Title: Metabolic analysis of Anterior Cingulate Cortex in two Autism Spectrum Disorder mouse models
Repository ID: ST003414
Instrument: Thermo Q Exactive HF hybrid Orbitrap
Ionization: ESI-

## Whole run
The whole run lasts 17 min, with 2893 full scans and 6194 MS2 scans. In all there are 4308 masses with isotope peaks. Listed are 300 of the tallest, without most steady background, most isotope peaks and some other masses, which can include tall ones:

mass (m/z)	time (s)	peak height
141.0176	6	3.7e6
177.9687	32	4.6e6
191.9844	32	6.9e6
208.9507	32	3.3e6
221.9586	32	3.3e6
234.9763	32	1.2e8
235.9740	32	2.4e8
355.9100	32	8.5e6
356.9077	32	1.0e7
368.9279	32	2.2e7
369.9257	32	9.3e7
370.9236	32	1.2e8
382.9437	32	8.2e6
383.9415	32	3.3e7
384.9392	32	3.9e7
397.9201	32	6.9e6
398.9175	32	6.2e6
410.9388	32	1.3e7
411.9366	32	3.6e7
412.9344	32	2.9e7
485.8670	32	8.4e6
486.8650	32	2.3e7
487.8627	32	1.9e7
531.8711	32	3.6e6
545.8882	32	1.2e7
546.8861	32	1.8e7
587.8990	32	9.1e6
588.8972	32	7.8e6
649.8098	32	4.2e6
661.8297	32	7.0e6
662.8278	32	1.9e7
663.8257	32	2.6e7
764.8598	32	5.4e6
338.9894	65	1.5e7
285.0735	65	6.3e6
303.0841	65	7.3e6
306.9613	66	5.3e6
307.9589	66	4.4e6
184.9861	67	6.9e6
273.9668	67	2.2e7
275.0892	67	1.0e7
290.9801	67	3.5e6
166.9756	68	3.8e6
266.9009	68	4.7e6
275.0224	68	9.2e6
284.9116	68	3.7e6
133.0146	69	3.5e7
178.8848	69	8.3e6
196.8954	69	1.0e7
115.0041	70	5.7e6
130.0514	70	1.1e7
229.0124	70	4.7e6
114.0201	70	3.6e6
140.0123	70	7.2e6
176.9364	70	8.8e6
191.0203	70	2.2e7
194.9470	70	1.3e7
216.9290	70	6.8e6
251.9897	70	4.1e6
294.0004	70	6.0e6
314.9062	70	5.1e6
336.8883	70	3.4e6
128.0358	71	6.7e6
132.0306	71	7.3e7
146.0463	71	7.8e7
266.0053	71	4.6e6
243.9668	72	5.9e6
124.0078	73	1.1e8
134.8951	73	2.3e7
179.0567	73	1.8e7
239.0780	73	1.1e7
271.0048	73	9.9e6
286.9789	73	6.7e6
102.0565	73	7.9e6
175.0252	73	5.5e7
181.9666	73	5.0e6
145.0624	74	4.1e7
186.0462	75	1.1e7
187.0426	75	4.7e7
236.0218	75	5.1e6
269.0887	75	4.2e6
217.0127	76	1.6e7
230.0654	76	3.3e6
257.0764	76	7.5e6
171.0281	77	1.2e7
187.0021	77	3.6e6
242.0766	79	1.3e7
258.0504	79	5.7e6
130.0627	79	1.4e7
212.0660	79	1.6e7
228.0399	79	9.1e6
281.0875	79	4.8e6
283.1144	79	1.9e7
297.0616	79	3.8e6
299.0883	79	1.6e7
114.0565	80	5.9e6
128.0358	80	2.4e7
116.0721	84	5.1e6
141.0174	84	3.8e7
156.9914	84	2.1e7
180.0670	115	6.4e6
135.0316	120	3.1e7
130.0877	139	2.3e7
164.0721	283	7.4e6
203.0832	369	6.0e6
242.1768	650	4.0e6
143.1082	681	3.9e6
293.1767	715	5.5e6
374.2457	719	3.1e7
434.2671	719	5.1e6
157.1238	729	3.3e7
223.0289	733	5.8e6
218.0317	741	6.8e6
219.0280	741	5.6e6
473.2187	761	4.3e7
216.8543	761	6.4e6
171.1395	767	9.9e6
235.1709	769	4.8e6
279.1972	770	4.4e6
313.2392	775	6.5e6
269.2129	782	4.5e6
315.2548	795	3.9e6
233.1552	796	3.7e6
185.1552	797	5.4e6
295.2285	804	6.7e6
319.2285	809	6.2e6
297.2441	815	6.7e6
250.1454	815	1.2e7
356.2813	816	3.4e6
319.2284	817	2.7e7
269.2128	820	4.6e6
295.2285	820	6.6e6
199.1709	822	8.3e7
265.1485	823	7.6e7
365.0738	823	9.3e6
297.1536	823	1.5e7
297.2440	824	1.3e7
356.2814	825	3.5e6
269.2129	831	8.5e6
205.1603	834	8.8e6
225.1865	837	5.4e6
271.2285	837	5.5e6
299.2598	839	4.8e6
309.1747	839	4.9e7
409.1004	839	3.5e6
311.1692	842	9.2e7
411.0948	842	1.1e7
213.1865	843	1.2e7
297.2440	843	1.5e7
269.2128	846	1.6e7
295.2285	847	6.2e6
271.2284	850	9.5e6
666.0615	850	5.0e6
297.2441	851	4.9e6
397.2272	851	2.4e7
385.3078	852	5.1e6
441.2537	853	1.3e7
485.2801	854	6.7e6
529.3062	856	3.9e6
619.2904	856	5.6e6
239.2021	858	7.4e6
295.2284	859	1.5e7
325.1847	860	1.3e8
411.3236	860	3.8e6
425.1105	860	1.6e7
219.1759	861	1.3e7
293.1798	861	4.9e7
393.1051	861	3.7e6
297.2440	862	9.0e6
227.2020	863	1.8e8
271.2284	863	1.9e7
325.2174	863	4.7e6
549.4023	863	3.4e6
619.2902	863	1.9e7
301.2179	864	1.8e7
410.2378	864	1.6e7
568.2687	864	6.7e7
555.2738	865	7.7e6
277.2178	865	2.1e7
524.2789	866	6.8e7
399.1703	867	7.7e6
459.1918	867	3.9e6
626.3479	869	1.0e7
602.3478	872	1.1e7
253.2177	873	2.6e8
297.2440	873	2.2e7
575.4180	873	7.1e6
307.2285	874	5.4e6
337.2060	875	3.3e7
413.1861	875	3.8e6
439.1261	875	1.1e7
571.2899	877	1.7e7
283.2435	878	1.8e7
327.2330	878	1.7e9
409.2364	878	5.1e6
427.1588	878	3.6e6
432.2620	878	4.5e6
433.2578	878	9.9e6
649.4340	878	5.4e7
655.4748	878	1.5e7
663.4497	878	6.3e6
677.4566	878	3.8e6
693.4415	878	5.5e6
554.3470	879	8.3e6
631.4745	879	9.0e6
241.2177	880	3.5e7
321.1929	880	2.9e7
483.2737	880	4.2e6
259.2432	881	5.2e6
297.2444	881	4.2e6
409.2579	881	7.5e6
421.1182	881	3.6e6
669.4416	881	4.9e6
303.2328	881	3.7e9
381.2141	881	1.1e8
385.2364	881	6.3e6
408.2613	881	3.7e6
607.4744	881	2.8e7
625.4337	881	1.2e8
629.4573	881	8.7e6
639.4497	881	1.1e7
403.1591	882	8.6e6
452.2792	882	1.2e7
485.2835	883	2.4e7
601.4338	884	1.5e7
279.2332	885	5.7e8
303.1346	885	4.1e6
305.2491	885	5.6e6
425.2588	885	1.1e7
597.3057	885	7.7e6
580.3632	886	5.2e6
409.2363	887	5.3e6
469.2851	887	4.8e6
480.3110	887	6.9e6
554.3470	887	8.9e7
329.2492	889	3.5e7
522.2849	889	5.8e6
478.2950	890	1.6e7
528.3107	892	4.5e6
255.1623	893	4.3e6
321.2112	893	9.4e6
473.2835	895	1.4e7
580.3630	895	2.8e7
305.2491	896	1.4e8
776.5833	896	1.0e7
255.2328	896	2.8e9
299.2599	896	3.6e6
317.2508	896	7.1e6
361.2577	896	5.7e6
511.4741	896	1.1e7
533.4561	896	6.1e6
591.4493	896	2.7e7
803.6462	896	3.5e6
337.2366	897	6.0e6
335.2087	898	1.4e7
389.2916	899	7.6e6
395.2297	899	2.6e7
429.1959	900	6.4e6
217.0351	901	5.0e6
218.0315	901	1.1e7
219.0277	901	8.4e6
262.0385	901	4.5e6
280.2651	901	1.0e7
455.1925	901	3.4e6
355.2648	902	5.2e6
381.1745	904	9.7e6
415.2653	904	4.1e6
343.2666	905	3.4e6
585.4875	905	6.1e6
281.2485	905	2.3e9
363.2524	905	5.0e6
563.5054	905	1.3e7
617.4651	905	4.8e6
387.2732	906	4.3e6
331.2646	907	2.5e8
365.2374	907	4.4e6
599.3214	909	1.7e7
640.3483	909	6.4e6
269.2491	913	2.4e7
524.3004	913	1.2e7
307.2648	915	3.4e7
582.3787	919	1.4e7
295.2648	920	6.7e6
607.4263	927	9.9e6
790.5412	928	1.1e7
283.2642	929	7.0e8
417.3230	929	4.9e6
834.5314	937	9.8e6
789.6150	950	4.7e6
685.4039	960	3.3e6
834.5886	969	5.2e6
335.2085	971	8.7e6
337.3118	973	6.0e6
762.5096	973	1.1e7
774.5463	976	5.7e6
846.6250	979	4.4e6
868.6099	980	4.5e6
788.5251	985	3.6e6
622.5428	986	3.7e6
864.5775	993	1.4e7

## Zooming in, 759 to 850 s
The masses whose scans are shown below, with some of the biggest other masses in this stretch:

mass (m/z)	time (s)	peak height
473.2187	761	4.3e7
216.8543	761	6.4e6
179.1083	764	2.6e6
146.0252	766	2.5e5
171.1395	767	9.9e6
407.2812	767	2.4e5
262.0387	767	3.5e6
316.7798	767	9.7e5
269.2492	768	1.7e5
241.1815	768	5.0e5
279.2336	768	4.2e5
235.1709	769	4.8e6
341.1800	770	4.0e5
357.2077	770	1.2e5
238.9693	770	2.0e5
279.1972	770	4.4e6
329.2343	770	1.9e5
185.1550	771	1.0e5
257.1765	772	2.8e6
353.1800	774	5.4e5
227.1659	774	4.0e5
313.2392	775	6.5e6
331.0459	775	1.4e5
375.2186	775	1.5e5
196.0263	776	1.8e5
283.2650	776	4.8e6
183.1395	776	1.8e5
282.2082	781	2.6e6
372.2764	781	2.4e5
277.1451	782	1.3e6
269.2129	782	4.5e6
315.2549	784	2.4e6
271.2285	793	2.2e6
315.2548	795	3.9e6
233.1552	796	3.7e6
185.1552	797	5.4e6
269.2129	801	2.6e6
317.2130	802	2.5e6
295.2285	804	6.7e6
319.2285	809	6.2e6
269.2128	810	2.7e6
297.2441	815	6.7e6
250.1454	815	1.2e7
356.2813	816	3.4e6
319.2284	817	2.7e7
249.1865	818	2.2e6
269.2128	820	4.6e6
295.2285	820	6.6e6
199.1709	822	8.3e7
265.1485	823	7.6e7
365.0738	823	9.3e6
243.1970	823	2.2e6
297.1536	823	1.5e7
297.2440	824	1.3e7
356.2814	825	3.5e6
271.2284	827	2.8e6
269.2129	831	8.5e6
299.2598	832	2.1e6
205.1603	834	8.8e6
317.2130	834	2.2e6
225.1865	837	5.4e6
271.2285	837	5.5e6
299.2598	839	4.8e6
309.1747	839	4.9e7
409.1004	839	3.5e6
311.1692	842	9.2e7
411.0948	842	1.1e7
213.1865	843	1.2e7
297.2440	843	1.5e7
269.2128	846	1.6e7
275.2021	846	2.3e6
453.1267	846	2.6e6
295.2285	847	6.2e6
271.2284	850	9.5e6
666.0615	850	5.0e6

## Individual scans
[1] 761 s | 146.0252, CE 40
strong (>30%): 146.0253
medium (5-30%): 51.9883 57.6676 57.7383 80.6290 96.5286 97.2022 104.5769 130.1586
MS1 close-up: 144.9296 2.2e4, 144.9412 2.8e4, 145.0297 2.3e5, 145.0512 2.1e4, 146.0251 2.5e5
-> Tentative composition C8H4NO2-. This scan alone may not settle the call.

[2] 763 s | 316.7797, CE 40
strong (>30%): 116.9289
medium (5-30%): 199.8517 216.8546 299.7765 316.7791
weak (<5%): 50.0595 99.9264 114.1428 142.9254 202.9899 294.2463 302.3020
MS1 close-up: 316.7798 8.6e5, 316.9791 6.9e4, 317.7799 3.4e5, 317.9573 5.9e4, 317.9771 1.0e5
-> Likely inorganic or metal-containing ion. Confidence 0.80.

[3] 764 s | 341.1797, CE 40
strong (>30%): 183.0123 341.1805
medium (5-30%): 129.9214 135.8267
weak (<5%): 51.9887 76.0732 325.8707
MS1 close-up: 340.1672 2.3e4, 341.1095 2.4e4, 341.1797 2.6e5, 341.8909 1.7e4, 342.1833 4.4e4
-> Tentative composition C18H29O4S-. This scan alone may not settle the call. Confidence 0.70.
Assigned peaks: m/z 341.1805 C18H29O4S- precursor | m/z 183.0123 C8H7O3S-

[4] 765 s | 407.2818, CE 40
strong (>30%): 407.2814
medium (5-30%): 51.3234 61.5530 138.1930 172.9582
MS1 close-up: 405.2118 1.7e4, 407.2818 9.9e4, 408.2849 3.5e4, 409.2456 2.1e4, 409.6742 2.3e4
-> Tentative composition C24H39O5-. This scan alone may not settle the call.

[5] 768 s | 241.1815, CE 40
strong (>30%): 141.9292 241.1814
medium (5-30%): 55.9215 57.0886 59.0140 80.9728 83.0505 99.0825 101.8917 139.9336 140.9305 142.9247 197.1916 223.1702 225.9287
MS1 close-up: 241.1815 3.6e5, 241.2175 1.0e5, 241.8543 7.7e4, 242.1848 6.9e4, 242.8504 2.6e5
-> C14H25O3-; most likely C14H26O3 as [M-H]-. No structure assigned.

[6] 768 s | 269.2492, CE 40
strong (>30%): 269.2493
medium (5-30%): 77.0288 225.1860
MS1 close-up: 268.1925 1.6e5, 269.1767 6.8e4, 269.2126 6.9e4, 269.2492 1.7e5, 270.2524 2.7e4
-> Ion formula C17H33O2-; adduct and structure open. This scan alone may not settle the call. Confidence 0.93.
Assigned peaks: m/z 269.2493 C17H33O2- precursor | m/z 225.1860 C14H25O2- loss of C3H8

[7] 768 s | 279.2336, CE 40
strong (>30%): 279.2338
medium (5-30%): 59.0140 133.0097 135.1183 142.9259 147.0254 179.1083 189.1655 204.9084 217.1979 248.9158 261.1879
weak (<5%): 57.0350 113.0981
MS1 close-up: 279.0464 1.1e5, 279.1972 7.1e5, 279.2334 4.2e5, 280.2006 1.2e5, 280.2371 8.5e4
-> C18H31O2-; most likely C18H32O2 as [M-H]-. No structure assigned. The spectrum may be mixed.

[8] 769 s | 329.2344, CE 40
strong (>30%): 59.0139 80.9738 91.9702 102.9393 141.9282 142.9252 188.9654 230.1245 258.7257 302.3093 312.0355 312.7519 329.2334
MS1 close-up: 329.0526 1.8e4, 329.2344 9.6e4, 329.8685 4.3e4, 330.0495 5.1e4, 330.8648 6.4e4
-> Tentative composition C18H33O5-. This scan alone may not settle the call. Much of the strong signal is not assigned to this ion.

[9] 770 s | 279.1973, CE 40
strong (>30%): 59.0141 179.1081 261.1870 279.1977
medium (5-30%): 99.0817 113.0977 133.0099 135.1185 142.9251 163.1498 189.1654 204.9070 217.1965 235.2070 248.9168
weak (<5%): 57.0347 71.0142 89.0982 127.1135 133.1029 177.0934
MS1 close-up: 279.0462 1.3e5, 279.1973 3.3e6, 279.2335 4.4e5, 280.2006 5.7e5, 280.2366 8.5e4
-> Lipid FA 17:3;O (C17H28O3, [M-H]-), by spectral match.
Assigned peaks: m/z 279.1977 C17H27O3- precursor | m/z 261.1870 C17H25O2- loss of H2O | m/z 235.2070 C16H27O- loss of CO2 | m/z 217.1965 C16H25- loss of CH2O3 | m/z 189.1654 C14H21- loss of C3H6O3 | m/z 179.1081 C11H15O2- | m/z 163.1498 C12H19- | m/z 135.1185 C10H15- | m/z 113.0977 C7H13O- | m/z 59.0141 C2H3O2-

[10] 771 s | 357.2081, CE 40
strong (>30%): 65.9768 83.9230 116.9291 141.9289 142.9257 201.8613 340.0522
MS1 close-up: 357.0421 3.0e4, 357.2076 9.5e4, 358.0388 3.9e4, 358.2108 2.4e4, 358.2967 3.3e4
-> Tentative composition C22H29O4-. Much of the strong signal is not assigned to this ion.

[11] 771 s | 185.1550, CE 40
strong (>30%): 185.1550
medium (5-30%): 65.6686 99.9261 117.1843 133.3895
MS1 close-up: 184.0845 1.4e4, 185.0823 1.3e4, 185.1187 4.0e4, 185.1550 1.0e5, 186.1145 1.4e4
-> Ion formula C11H21O2-; adduct and structure open. This scan alone may not settle the call.

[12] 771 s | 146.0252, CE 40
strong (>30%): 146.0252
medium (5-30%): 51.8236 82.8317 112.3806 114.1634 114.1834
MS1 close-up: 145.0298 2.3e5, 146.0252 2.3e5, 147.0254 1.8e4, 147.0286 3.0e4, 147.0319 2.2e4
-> Tentative composition C8H4NO2-. This scan alone may not settle the call.

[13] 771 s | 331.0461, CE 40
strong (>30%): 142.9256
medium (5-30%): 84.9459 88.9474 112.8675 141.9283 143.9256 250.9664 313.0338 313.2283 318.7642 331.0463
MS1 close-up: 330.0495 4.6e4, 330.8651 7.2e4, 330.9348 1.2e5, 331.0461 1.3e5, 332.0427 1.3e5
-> Likely inorganic or metal-containing ion. Confidence 0.80. The spectrum may be mixed.

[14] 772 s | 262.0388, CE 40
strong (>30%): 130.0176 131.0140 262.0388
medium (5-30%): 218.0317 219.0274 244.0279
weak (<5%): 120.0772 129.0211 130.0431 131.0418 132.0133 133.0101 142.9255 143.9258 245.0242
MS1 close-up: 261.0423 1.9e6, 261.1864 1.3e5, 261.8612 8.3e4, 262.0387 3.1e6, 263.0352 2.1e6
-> Likely metal adduct ion. Confidence 0.60.

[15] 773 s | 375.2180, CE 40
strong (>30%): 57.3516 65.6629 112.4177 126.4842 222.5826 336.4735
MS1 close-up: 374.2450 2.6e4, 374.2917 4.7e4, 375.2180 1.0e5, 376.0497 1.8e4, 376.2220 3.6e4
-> Tentative composition C22H31O5-. This scan alone may not settle the call. Much of the strong signal is not assigned to this ion.

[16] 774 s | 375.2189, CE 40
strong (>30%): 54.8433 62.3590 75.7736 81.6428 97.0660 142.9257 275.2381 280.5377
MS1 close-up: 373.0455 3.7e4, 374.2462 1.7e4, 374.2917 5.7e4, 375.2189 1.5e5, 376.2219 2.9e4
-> Tentative composition C22H31O5-. Much of the strong signal is not assigned to this ion.

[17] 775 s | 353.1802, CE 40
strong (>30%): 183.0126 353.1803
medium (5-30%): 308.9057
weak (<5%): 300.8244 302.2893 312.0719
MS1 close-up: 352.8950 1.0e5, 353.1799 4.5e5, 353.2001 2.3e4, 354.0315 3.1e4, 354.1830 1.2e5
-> Tentative composition C19H29O4S-. Confidence 0.50.
Assigned peaks: m/z 353.1803 C19H29O4S- precursor | m/z 183.0126 C8H7O3S-

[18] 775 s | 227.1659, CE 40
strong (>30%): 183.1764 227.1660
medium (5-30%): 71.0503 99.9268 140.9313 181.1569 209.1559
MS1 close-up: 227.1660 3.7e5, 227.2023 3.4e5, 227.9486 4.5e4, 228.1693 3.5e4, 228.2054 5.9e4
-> C13H23O3-; most likely C13H24O3 as [M-H]-. No structure assigned. Confidence 0.96.
Ranked candidates for C13H24O3 [M-H]-: 0.23 11-oxotridecanoic acid, CCC(=O)CCCCCCCCCC(=O)O | 0.11 4-oxotridecanoic acid, CCCCCCCCCC(=O)CCC(=O)O | 0.04 10-keto tridecanoic acid, CCCC(=O)CCCCCCCCC(=O)O | 0.03 12-keto tridecanoic acid, CC(=O)CCCCCCCCCCC(=O)O | 0.59 not listed
Assigned peaks: m/z 227.1660 C13H23O3- precursor | m/z 209.1559 C13H21O2- loss of H2O | m/z 183.1764 C12H23O- loss of CO2 | m/z 71.0503 C4H7O-

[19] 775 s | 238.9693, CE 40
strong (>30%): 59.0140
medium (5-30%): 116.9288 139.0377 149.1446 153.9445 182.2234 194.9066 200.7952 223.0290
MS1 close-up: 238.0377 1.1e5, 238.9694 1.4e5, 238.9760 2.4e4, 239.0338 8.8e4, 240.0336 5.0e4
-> Candidate ion formulas, none certain: C6H7O6S2-, score 0.18. The spectrum may be mixed.

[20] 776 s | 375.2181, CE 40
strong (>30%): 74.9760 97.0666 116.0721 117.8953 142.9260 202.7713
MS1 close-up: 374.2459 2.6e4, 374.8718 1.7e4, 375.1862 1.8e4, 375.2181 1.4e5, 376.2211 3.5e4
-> Tentative composition C22H31O5-. This scan alone may not settle the call. Much of the strong signal is not assigned to this ion.

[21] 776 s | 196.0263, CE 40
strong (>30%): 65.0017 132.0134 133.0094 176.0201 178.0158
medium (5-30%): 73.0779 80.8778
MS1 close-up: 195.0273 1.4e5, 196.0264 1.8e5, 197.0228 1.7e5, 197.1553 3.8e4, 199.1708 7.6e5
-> Mass differences fit H2O to 178.0158, HF to 176.0201.

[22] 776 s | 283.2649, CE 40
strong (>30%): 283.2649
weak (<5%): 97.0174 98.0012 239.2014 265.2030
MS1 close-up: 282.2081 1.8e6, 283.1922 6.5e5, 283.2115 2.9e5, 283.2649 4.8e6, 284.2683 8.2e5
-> C18H35O2-; most likely C18H36O2 as [M-H]-. No structure assigned. Confidence 0.98.
Ranked candidates for C18H36O2 [M-H]-: 0.13 stearic acid, CCCCCCCCCCCCCCCCCC(=O)O | 0.03 7-methyl-2-(3-methylhexyl)decanoic acid, CCCC(C)CCCCC(CCC(C)CCC)C(=O)O | 0.84 not listed
Assigned peaks: m/z 283.2649 C18H35O2- precursor | m/z 239.2014 C15H27O2- loss of C3H8

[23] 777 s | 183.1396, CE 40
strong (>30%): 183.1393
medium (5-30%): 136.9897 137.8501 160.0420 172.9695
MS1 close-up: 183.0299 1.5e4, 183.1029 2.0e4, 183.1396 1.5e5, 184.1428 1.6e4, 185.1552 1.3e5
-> Ion formula C11H19O2-; adduct and structure open.

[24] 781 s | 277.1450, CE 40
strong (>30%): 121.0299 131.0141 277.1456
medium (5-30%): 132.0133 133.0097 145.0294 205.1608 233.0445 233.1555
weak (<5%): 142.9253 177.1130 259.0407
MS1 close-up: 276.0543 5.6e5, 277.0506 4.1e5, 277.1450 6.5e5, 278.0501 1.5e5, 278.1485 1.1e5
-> C16H21O4-; most likely C16H22O4 as [M-H]-. No structure assigned. Confidence 0.99.
Ranked candidates for C16H22O4 [M-H]-: 0.29 Mono(2-ethylhexyl) terephthalate, CCCCC(CC)COC(=O)c1ccc(C(=O)O)cc1 | 0.05 3-(2-ethylhexoxycarbonyl)benzoic acid, CCCCC(CC)COC(=O)c1cccc(C(=O)O)c1 | 0.04 4-octoxycarbonylbenzoic acid, CCCCCCCCOC(=O)c1ccc(C(=O)O)cc1 | 0.62 not listed
Assigned peaks: m/z 277.1456 C16H21O4- precursor | m/z 233.1555 C15H21O2- loss of CO2 | m/z 205.1608 C14H21O- loss of C2O3 | m/z 145.0294 C9H5O2- | m/z 121.0299 C7H5O2-

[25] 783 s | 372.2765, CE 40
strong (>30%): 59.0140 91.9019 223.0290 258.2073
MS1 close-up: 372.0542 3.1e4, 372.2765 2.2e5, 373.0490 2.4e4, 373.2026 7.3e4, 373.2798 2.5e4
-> Ion formula C20H38NO5-; adduct and structure open. Confidence 0.96.
Assigned peaks: m/z 258.2073 C14H28NO3- | m/z 59.0140 C2H3O2-

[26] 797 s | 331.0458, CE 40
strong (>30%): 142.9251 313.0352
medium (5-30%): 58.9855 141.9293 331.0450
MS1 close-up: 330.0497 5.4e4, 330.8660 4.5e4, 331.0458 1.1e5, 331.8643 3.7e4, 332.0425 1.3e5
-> Likely inorganic or metal-containing ion. This scan alone may not settle the call. Confidence 0.78.

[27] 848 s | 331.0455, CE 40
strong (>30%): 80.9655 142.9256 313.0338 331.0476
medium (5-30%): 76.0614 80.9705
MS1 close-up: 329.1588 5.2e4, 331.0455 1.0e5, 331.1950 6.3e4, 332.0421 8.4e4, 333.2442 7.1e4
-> Likely inorganic or metal-containing ion. Confidence 0.65.

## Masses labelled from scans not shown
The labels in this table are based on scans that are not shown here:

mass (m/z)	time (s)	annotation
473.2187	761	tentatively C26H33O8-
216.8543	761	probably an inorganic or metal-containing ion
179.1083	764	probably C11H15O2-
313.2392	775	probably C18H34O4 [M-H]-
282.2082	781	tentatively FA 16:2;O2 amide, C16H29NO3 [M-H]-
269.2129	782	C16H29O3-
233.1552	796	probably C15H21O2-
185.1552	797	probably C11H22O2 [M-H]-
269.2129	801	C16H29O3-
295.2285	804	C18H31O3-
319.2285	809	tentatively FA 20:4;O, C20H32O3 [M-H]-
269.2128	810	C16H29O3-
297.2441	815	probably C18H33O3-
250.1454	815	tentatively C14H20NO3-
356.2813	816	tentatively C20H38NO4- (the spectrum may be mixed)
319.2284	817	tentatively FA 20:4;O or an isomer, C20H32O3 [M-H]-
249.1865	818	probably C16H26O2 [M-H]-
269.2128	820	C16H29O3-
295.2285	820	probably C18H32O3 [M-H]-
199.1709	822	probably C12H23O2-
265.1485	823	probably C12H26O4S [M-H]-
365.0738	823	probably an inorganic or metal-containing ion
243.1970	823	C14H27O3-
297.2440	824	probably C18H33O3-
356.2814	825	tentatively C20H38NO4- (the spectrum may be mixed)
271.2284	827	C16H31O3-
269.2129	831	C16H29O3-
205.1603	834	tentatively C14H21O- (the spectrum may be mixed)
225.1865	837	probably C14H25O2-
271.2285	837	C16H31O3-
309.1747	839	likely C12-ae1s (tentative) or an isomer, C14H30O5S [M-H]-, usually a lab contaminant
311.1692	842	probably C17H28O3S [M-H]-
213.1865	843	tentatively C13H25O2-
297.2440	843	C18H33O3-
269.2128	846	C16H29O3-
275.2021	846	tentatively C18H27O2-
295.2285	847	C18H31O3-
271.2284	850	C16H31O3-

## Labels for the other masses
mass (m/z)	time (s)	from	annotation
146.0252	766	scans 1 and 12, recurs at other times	tentatively C8H4NO2- (perhaps background, or a peak's tail)
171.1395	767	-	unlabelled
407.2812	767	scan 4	tentatively C24H39O5-
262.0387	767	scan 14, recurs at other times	probably a metal adduct ion (perhaps background, or a peak's tail)
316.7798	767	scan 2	probably an inorganic or metal-containing ion
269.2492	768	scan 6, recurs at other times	probably C17H33O2- (perhaps background, or a peak's tail)
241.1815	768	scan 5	probably C14H26O3 [M-H]-
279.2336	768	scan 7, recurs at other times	probably C18H32O2 [M-H]- (the spectrum may be mixed) (perhaps background, or a peak's tail)
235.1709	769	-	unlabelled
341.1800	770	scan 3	tentatively C18H29O4S-
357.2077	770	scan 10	tentatively C22H29O4- (the spectrum may be mixed)
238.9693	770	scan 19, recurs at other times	unlabelled (perhaps background, or a peak's tail)
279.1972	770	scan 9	putatively FA 17:3;O, C17H28O3 [M-H]-
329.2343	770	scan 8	tentatively C18H33O5- (the spectrum may be mixed)
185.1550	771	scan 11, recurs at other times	probably C11H21O2- (perhaps background, or a peak's tail)
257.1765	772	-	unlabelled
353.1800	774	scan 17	tentatively C19H29O4S-
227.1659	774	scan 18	probably C13H24O3 [M-H]-
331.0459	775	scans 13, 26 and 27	probably an inorganic or metal-containing ion
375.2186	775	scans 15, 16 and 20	tentatively C22H31O5- (the spectrum may be mixed)
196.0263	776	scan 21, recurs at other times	unlabelled (perhaps background, or a peak's tail)
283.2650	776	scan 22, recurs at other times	probably C18H36O2 [M-H]- (perhaps background, or a peak's tail)
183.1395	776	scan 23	probably C11H19O2-
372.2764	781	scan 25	C20H38NO5-
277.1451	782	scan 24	probably C16H22O4 [M-H]-
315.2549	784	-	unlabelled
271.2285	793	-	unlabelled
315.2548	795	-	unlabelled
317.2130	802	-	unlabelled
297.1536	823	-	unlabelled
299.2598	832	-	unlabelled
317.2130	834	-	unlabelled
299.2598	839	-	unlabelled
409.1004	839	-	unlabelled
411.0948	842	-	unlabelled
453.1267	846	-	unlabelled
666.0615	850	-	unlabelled